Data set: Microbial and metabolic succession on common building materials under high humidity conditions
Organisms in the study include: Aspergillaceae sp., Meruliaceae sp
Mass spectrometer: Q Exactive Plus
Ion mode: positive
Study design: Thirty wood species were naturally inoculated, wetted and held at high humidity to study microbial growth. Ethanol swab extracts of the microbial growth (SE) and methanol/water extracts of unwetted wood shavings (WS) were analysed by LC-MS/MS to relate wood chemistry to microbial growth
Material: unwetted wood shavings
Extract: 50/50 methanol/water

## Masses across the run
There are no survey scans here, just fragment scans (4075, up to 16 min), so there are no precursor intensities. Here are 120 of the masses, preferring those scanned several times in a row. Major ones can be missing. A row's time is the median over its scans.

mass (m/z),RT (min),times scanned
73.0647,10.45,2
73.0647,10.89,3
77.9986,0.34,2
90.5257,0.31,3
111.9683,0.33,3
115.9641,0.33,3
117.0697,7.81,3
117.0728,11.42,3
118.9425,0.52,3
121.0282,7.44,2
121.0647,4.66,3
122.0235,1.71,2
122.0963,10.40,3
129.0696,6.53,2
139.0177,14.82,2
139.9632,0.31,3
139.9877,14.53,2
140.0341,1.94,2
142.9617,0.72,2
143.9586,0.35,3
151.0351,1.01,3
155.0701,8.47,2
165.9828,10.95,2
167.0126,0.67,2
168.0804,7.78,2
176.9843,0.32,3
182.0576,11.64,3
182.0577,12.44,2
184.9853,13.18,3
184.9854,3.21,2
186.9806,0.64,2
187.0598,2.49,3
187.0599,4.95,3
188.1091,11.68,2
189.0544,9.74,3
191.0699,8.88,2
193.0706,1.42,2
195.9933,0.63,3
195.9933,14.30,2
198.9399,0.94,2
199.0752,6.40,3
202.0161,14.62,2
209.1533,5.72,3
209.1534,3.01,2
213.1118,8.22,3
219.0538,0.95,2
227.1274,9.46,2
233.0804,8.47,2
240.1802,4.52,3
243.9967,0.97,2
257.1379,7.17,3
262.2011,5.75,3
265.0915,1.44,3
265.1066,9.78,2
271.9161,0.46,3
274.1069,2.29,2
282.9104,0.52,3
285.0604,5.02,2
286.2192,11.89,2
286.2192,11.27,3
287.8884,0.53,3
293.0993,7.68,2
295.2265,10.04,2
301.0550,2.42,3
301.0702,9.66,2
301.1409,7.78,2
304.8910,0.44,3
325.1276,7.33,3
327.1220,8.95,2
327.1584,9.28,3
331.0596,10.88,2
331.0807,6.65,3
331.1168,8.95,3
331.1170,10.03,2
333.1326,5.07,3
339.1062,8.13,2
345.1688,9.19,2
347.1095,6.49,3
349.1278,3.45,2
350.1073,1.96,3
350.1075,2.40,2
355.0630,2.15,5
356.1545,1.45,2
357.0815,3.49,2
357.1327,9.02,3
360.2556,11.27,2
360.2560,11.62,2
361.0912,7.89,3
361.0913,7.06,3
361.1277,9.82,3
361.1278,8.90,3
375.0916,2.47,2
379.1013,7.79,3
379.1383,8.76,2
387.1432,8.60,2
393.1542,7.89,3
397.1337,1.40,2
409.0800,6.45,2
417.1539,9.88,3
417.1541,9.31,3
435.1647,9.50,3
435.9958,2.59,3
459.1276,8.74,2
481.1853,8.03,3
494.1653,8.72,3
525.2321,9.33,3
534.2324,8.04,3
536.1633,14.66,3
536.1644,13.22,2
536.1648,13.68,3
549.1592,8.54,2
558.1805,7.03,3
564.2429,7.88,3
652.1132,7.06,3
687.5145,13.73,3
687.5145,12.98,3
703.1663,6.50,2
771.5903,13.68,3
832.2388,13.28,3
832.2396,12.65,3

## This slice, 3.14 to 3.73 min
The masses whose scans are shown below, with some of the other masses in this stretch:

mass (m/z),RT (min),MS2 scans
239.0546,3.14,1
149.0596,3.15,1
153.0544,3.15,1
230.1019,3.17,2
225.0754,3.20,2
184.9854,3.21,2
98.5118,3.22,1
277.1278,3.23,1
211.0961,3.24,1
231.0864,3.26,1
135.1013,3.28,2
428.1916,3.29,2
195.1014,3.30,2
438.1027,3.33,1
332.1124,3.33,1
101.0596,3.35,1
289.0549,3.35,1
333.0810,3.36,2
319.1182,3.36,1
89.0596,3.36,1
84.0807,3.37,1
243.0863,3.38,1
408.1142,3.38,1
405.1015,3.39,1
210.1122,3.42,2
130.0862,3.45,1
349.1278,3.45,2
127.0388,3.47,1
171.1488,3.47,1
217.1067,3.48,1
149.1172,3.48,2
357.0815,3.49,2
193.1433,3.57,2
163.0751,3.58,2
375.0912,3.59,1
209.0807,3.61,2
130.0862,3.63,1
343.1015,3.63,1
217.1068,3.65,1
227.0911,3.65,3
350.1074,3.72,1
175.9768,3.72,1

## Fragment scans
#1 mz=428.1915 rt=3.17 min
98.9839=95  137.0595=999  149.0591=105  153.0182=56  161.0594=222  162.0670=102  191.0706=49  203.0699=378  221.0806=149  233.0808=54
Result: Ion C20H30NO9+, likely [M+NH4]+ of C20H26O9; structure open. Confidence 0.98.
Structure candidates for C20H26O9 [M+NH4]+, most likely first: COc1cc(C(O)C(CO)Oc2ccc(C(O)C(O)CO)cc2OC)ccc1O 0.49; not listed 0.51
Annotated peaks: 137.0595: C8H9O2+; 149.0591: C9H9O2+; 153.0182: C7H5O4+; 161.0594: C10H9O2+; 162.0670: C10H10O2+•; 191.0706: C11H11O3+; 203.0699: C12H11O3+; 221.0806: C12H13O4+; 233.0808: C13H13O4+

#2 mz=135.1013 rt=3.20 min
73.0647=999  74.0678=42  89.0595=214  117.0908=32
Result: Ion formula C6H15O3+; adduct and structure open. Confidence 1.00. Class: Organooxygen compounds.
Annotated peaks: 73.0647: C4H9O+ loss of C2H6O2; 89.0595: C4H9O2+ loss of C2H6O

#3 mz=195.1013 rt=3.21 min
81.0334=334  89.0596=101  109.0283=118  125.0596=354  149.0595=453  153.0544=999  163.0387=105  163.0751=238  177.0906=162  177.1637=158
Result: Ion formula C11H15O3+; adduct and structure open. Confidence 1.00.
Annotated peaks: 81.0334: C5H5O+; 109.0283: C6H5O2+ loss of C5H10O; 125.0596: C7H9O2+ loss of C4H6O; 149.0595: C9H9O2+ loss of C2H6O; 153.0544: C8H9O3+ loss of C3H6; 163.0751: C10H11O2+ loss of CH4O; 177.0906: C11H13O2+ loss of H2O

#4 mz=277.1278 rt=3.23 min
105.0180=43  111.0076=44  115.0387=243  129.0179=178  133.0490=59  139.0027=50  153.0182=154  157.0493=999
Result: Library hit: Triethyl citrate; C12H20O7; [M+H]+; CCOC(=O)C(O)(CC(=O)OCC)CC(=O)OCC. Regioisomers cannot be ruled out by MS2.
Annotated peaks: 105.0180: C3H5O4+; 111.0076: C5H3O3+; 115.0387: C5H7O3+; 129.0179: C5H5O4+; 133.0490: C5H9O4+; 157.0493: C7H9O4+

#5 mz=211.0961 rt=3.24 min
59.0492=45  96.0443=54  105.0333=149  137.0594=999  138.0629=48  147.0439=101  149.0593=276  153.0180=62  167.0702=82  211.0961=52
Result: Ion formula C11H15O4+; adduct and structure open. Confidence 1.00.
Annotated peaks: 59.0492: C3H7O+; 105.0333: C7H5O+; 137.0594: C8H9O2+ loss of C3H6O2; 147.0439: C9H7O2+; 149.0593: C9H9O2+ loss of C2H6O2; 153.0180: C7H5O4+ loss of C4H10; 167.0702: C9H11O3+ loss of C2H4O; 211.0961: C11H15O4+ (precursor)

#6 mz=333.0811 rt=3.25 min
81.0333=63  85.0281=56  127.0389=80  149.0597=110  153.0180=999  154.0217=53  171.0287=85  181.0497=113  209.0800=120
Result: Ion C13H17O10+, likely [M+H]+ of C13H16O10; structure open. Confidence 0.96.
Annotated peaks: 81.0333: C5H5O+; 85.0281: C4H5O2+; 127.0389: C6H7O3+; 149.0597: C9H9O2+; 153.0180: C7H5O4+; 171.0287: C7H7O5+; 181.0497: C9H9O4+; 209.0800: C11H13O4+

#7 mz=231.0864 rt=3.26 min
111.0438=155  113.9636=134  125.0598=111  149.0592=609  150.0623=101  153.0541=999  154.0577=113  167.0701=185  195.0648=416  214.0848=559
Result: Ion formula probably C10H15O6+. Confidence 0.68.
Annotated peaks: 111.0438: C6H7O2+; 125.0598: C7H9O2+; 149.0592: C9H9O2+; 153.0541: C8H9O3+ loss of C2H6O3; 167.0701: C9H11O3+ loss of CH2O2 + H2O; 195.0648: C10H11O4+ loss of 2 H2O

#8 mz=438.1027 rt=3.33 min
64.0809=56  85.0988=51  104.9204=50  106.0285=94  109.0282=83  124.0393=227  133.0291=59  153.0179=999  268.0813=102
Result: Ion formula probably C19H20NO11+. Confidence 0.60.
Annotated peaks: 109.0282: C6H5O2+; 133.0291: C8H5O2+; 153.0179: C7H5O4+; 268.0813: C12H14NO6+

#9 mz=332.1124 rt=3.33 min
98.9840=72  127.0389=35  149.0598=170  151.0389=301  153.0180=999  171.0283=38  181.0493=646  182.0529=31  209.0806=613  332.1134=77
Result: Ion formula probably C17H18NO6+. A better scan would help confirm this. Confidence 0.77.
Annotated peaks: 149.0598: C9H9O2+; 151.0389: C8H7O3+; 153.0180: C7H5O4+; 181.0493: C9H9O4+; 209.0806: C11H13O4+; 332.1134: C17H18NO6+ (precursor)

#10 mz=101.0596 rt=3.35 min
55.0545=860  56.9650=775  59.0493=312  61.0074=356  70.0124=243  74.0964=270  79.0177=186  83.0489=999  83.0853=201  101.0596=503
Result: Ion formula C5H9O2+; adduct and structure open. May be an in-source fragment. Confidence 1.00.
Annotated peaks: 55.0545: C4H7+ loss of CH2O2; 59.0493: C3H7O+ loss of C2H2O; 83.0489: C5H7O+ loss of H2O; 101.0596: C5H9O2+ (precursor)

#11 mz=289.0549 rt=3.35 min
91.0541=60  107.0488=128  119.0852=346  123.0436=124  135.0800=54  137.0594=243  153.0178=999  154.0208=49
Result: Formula only (level 4): ion C11H13O9+; adduct uncertain.
Annotated peaks: 91.0541: C7H7+; 107.0488: C7H7O+; 123.0436: C7H7O2+; 137.0594: C8H9O2+; 153.0178: C7H5O4+

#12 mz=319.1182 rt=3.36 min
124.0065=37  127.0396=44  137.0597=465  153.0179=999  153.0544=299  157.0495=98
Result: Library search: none. Candidate ion formulas, none certain: C17H19O6+, score 0.26. Small ions: 157.0495 C7H9O4+, 153.0544 C8H9O3+, 137.0597 C8H9O2+.

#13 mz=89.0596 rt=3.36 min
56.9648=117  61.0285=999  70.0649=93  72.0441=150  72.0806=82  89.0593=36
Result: Ion formula C4H9O2+; adduct and structure open. May be an in-source fragment. Confidence 0.98.
Annotated peaks: 61.0285: C2H5O2+ loss of C2H4; 89.0593: C4H9O2+ (precursor)

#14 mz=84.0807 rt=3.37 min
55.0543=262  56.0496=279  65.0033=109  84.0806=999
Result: Ion C5H10N+, likely [M+H]+ of C5H9N; structure open. Confidence 0.91.
Structure candidates for C5H9N [M+H]+, most likely first: 2-methyl-1-azabicyclo[1.1.1]pentane, CC1C2CN1C2 0.26; 1,2,3,6-Tetrahydropyridine, C1=CCNCC1 0.13; 2-ethyl-3-methyl-2H-azirine, CCC1N=C1C 0.10; not listed 0.51
Annotated peaks: 55.0543: C4H7+ loss of CH3N; 56.0496: C3H6N+ loss of C2H4; 84.0806: C5H10N+ (precursor)

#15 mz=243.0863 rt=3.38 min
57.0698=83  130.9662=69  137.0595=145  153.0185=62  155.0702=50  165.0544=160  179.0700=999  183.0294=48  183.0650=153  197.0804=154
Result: Ion C11H15O6+, likely [M+H]+ of C11H14O6; structure open. Confidence 0.97.
Annotated peaks: 57.0698: C4H9+; 137.0595: C8H9O2+; 153.0185: C7H5O4+ loss of C4H10O2; 155.0702: C8H11O3+ loss of C3H4O3; 165.0544: C9H9O3+ loss of C2H6O3; 179.0700: C10H11O3+ loss of CH2O2 + H2O; 183.0294: C8H7O5+ loss of C3H8O; 183.0650: C9H11O4+ loss of C2H4O2; 197.0804: C10H13O4+ loss of CH2O2

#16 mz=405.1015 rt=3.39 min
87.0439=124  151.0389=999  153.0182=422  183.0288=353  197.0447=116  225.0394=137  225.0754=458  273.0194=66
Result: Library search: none. Candidate ion formulas, none certain: C16H21O12+, score 0.46. Losses from the precursor: C6H12O6 to 225.0394. Small ions: 87.0439 C4H7O2+.

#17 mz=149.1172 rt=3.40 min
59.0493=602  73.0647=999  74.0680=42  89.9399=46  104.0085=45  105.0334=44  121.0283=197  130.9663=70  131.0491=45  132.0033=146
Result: Ion C7H17O3+, likely [M+H]+ of C7H16O3; structure open. Confidence 0.98. Class: Organooxygen compounds.
Annotated peaks: 59.0493: C3H7O+ loss of C4H10O2; 73.0647: C4H9O+ loss of C3H8O2

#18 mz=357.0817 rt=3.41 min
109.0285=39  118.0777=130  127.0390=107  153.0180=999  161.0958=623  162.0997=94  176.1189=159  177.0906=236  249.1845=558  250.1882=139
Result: Ion formula probably C15H17O10+. Confidence 0.81.
Annotated peaks: 118.0777: C9H10+•; 127.0390: C6H7O3+; 153.0180: C7H5O4+; 161.0958: C11H13O+; 177.0906: C11H13O2+

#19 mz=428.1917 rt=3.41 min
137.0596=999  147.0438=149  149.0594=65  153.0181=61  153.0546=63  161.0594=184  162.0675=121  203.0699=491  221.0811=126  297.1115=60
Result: Ion C20H30NO9+, likely [M+NH4]+ of C20H26O9; structure open. Confidence 0.99.
Structure candidates for C20H26O9 [M+NH4]+, most likely first: COc1cc(C(O)C(CO)Oc2ccc(C(O)C(O)CO)cc2OC)ccc1O 0.49; not listed 0.51
Annotated peaks: 137.0596: C8H9O2+; 147.0438: C9H7O2+; 149.0594: C9H9O2+; 153.0181: C7H5O4+; 153.0546: C8H9O3+; 161.0594: C10H9O2+; 162.0675: C10H10O2+•; 203.0699: C12H11O3+; 221.0811: C12H13O4+; 297.1115: C18H17O4+

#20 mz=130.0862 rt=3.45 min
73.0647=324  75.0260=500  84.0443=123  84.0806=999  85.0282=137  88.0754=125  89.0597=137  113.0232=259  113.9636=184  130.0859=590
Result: Ion C6H12NO2+, likely [M+H]+ of C6H11NO2; structure open. Confidence 0.96.
Annotated peaks: 73.0647: C4H9O+ loss of C2H3NO; 84.0443: C4H6NO+ loss of C2H6O; 84.0806: C5H10N+ loss of CH2O2; 85.0282: C4H5O2+ loss of C2H7N; 88.0754: C4H10NO+ loss of C2H2O; 89.0597: C4H9O2+ loss of C2H3N; 130.0859: C6H12NO2+ (precursor)

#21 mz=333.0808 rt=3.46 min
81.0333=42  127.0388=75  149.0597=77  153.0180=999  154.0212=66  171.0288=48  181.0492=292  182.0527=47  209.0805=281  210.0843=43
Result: Ion C13H17O10+, likely [M+H]+ of C13H16O10; structure open. Confidence 0.94.
Annotated peaks: 81.0333: C5H5O+; 127.0388: C6H7O3+; 149.0597: C9H9O2+; 153.0180: C7H5O4+; 171.0288: C7H7O5+; 181.0492: C9H9O4+; 209.0805: C11H13O4+

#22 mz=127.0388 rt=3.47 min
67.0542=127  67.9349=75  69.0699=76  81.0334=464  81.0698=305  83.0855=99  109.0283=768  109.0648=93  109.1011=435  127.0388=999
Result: Ion formula C6H7O3+; adduct and structure open. May be an in-source fragment. Confidence 1.00.
Annotated peaks: 81.0334: C5H5O+ loss of CH2O2; 109.0283: C6H5O2+ loss of H2O; 127.0388: C6H7O3+ (precursor)

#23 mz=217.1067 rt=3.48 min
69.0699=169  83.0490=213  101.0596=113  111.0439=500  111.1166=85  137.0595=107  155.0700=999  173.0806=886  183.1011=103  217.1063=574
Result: Ion formula C10H17O5+; adduct and structure open. Confidence 0.99.
Annotated peaks: 69.0699: C5H9+; 83.0490: C5H7O+; 101.0596: C5H9O2+; 111.0439: C6H7O2+; 111.1166: C8H15+; 137.0595: C8H9O2+; 155.0700: C8H11O3+ loss of C2H6O2; 173.0806: C8H13O4+ loss of C2H4O; 217.1063: C10H17O5+ (precursor)

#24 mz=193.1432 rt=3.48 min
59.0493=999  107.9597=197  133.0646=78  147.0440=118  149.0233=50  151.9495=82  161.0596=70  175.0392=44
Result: Ion C9H21O4+, likely [M+H]+ of C9H20O4; structure open. Confidence 0.94. Class: Organooxygen compounds.
Structure candidates for C9H20O4 [M+H]+, most likely first: 2-[2-(2-hydroxypropoxy)propoxy]propan-1-ol, CC(O)COC(C)COC(C)CO 0.26; 3-[3-(3-hydroxypropoxy)propoxy]propan-1-ol, OCCCOCCCOCCCO 0.03; not listed 0.71
Annotated peaks: 59.0493: C3H7O+

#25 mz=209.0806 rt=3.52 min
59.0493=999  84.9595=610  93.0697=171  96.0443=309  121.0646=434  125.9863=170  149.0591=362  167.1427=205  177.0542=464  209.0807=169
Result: Ion formula C11H13O4+; adduct and structure open. Confidence 1.00.
Structure candidates for C11H12O4 [M+H]+, most likely first: Sinapaldehyde, COc1cc(C=CC=O)cc(OC)c1O 0.19; Methyl ferulate, COC(=O)C=Cc1ccc(O)c(OC)c1 0.06; not listed 0.75
Annotated peaks: 59.0493: C3H7O+; 93.0697: C7H9+; 121.0646: C8H9O+ loss of C3H4O3; 149.0591: C9H9O2+ loss of C2H4O2; 177.0542: C10H9O3+ loss of CH4O; 209.0807: C11H13O4+ (precursor)

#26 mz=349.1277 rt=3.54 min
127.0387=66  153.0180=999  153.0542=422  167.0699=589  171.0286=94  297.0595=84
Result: Ion C18H21O7+, likely [M+H]+ of C18H20O7; structure open. Confidence 0.73.
Annotated peaks: 127.0387: C6H7O3+; 153.0180: C7H5O4+; 153.0542: C8H9O3+; 167.0699: C9H11O3+; 171.0286: C7H7O5+

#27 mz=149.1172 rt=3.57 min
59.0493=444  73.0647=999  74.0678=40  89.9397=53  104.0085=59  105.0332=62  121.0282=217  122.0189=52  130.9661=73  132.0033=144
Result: Ion C7H17O3+, likely [M+H]+ of C7H16O3; structure open. Confidence 0.98. Class: Organooxygen compounds.
Annotated peaks: 59.0493: C3H7O+ loss of C4H10O2; 73.0647: C4H9O+ loss of C3H8O2

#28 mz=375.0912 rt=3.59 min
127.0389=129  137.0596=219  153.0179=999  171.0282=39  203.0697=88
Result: Ion C15H19O11+, likely [M+H]+ of C15H18O11; structure open. Confidence 0.75.
Annotated peaks: 127.0389: C6H7O3+; 137.0596: C8H9O2+; 153.0179: C7H5O4+; 203.0697: C12H11O3+

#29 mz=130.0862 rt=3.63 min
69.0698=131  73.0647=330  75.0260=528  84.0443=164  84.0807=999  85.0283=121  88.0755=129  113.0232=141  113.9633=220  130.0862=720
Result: Ion C6H12NO2+, likely [M+H]+ of C6H11NO2; structure open. Confidence 0.97.
Annotated peaks: 69.0698: C5H9+ loss of CH3NO2; 73.0647: C4H9O+ loss of C2H3NO; 84.0443: C4H6NO+ loss of C2H6O; 84.0807: C5H10N+ loss of CH2O2; 85.0283: C4H5O2+ loss of C2H7N; 88.0755: C4H10NO+ loss of C2H2O; 130.0862: C6H12NO2+ (precursor)

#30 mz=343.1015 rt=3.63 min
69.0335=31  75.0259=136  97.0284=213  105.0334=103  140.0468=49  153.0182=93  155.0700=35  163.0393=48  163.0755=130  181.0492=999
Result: Tentatively COc1cc(C(=O)OCC2OC(O)C(O)C(O)C2O)cc(OC)c1O or a related isomer (C15H20O10, [M+H-H2O]+). Confidence 0.51.
Structure candidates, most likely first: COc1cc(C(=O)OCC2OC(O)C(O)C(O)C2O)cc(OC)c1O as [M+H-H2O]+ 0.32; Benzoic acid + 1O, 2MeO, O-Hex, COc1cc(C(=O)OC2OC(CO)C(O)C(O)C2O)cc(OC)c1O as [M+H-H2O]+ 0.09; COc1cc2cc(OC)c1OC1OC(COC2=O)C(O)C(O)C1O as [M+H]+ 0.03; not listed 0.56
Annotated peaks: 97.0284: C5H5O2+; 105.0334: C7H5O+; 153.0182: C7H5O4+; 163.0393: C9H7O3+; 163.0755: C10H11O2+; 181.0492: C9H9O4+

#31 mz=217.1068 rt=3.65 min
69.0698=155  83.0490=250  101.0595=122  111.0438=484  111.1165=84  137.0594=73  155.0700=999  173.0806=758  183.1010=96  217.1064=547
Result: Ion formula C10H17O5+; adduct and structure open. Confidence 0.99.
Annotated peaks: 69.0698: C5H9+; 83.0490: C5H7O+; 101.0595: C5H9O2+; 111.0438: C6H7O2+; 111.1165: C8H15+; 137.0594: C8H9O2+; 155.0700: C8H11O3+ loss of C2H6O2; 173.0806: C8H13O4+ loss of C2H4O; 217.1064: C10H17O5+ (precursor)

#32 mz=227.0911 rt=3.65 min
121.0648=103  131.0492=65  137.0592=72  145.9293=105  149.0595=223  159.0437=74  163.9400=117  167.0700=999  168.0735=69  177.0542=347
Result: Ion C11H15O5+, likely [M+H]+ of C11H14O5; structure open. Confidence 0.96.
Annotated peaks: 121.0648: C8H9O+; 131.0492: C9H7O+; 137.0592: C8H9O2+ loss of C3H6O3; 149.0595: C9H9O2+ loss of C2H6O3; 159.0437: C10H7O2+; 167.0700: C9H11O3+ loss of C2H4O2; 177.0542: C10H9O3+

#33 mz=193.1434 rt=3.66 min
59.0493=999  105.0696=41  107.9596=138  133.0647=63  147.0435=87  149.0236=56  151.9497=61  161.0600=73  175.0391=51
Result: Ion C9H21O4+, likely [M+H]+ of C9H20O4; structure open. Confidence 0.94. Class: Organooxygen compounds.
Structure candidates for C9H20O4 [M+H]+, most likely first: 2-[2-(2-hydroxypropoxy)propoxy]propan-1-ol, CC(O)COC(C)COC(C)CO 0.26; 3-[3-(3-hydroxypropoxy)propoxy]propan-1-ol, OCCCOCCCOCCCO 0.03; not listed 0.71
Annotated peaks: 59.0493: C3H7O+; 105.0696: C8H9+

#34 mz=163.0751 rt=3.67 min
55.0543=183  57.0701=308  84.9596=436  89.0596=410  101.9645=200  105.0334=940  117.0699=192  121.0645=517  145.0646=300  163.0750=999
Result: Ion formula C10H11O2+; adduct and structure open. May be an in-source fragment. Confidence 1.00.
Annotated peaks: 55.0543: C4H7+; 105.0334: C7H5O+ loss of C3H6O; 117.0699: C9H9+ loss of CH2O2; 121.0645: C8H9O+ loss of C2H2O; 145.0646: C10H9O+ loss of H2O; 163.0750: C10H11O2+ (precursor)

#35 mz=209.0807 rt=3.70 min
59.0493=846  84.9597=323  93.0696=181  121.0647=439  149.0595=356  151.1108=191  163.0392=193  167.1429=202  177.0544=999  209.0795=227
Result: Ion formula C11H13O4+; adduct and structure open. Confidence 1.00.
Annotated peaks: 59.0493: C3H7O+; 93.0696: C7H9+; 121.0647: C8H9O+ loss of C3H4O3; 149.0595: C9H9O2+ loss of C2H4O2; 163.0392: C9H7O3+ loss of C2H6O; 177.0544: C10H9O3+ loss of CH4O; 209.0795: C11H13O4+ (precursor)

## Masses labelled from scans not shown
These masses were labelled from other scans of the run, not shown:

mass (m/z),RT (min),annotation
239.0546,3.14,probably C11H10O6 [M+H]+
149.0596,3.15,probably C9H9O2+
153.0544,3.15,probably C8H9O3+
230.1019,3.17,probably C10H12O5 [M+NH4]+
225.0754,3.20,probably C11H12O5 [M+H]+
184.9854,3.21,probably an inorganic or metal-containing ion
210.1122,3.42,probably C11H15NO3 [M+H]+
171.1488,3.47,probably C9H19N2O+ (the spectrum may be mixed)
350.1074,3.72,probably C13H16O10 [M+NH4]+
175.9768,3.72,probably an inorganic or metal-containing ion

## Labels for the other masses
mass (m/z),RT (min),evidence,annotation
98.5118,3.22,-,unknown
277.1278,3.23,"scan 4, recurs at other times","putatively Triethyl citrate, C12H20O7 [M+H]+, usually a lab contaminant (perhaps background, or a peak's tail)"
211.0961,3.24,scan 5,C11H15O4+
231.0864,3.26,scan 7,tentatively C10H15O6+
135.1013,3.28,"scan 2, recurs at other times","C6H15O3+ (perhaps background, or a peak's tail)"
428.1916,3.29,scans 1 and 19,probably C20H26O9 [M+NH4]+
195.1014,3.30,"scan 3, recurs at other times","C11H15O3+ (perhaps background, or a peak's tail)"
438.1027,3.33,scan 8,tentatively C19H20NO11+
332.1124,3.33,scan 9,tentatively C17H18NO6+
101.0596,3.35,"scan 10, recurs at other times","C5H9O2+ (perhaps background, or a peak's tail)"
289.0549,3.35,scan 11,C11H13O9+
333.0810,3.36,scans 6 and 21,probably C13H16O10 [M+H]+
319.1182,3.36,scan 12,unknown
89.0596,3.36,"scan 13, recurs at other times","C4H9O2+ (perhaps background, or a peak's tail)"
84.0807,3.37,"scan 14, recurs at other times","probably C5H9N [M+H]+ (perhaps background, or a peak's tail)"
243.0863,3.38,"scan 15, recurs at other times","probably C11H14O6 [M+H]+ (perhaps background, or a peak's tail)"
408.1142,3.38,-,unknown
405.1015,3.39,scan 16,unknown
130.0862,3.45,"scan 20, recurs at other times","probably C6H11NO2 [M+H]+ (perhaps background, or a peak's tail)"
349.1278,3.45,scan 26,probably C18H20O7 [M+H]+
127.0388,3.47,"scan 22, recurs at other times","C6H7O3+ (perhaps background, or a peak's tail)"
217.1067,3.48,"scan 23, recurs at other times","C10H17O5+ (perhaps background, or a peak's tail)"
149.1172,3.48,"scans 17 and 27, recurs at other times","probably C7H16O3 [M+H]+ (perhaps background, or a peak's tail)"
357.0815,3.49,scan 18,tentatively C15H17O10+
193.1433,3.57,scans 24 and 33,probably C9H20O4 [M+H]+
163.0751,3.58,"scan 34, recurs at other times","C10H11O2+ (perhaps background, or a peak's tail)"
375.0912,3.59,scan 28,probably C15H18O11 [M+H]+
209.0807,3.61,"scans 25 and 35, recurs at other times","C11H13O4+ (perhaps background, or a peak's tail)"
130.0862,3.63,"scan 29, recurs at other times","probably C6H11NO2 [M+H]+ (perhaps background, or a peak's tail)"
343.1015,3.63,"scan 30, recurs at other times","tentatively COc1cc(C(=O)OCC2OC(O)C(O)C(O)C2O)cc(OC)c1O or an isomer, C15H20O10 [M+H-H2O]+ (perhaps background, or a peak's tail)"
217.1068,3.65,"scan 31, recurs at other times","C10H17O5+ (perhaps background, or a peak's tail)"
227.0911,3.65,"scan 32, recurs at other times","probably C11H14O5 [M+H]+ (perhaps background, or a peak's tail)"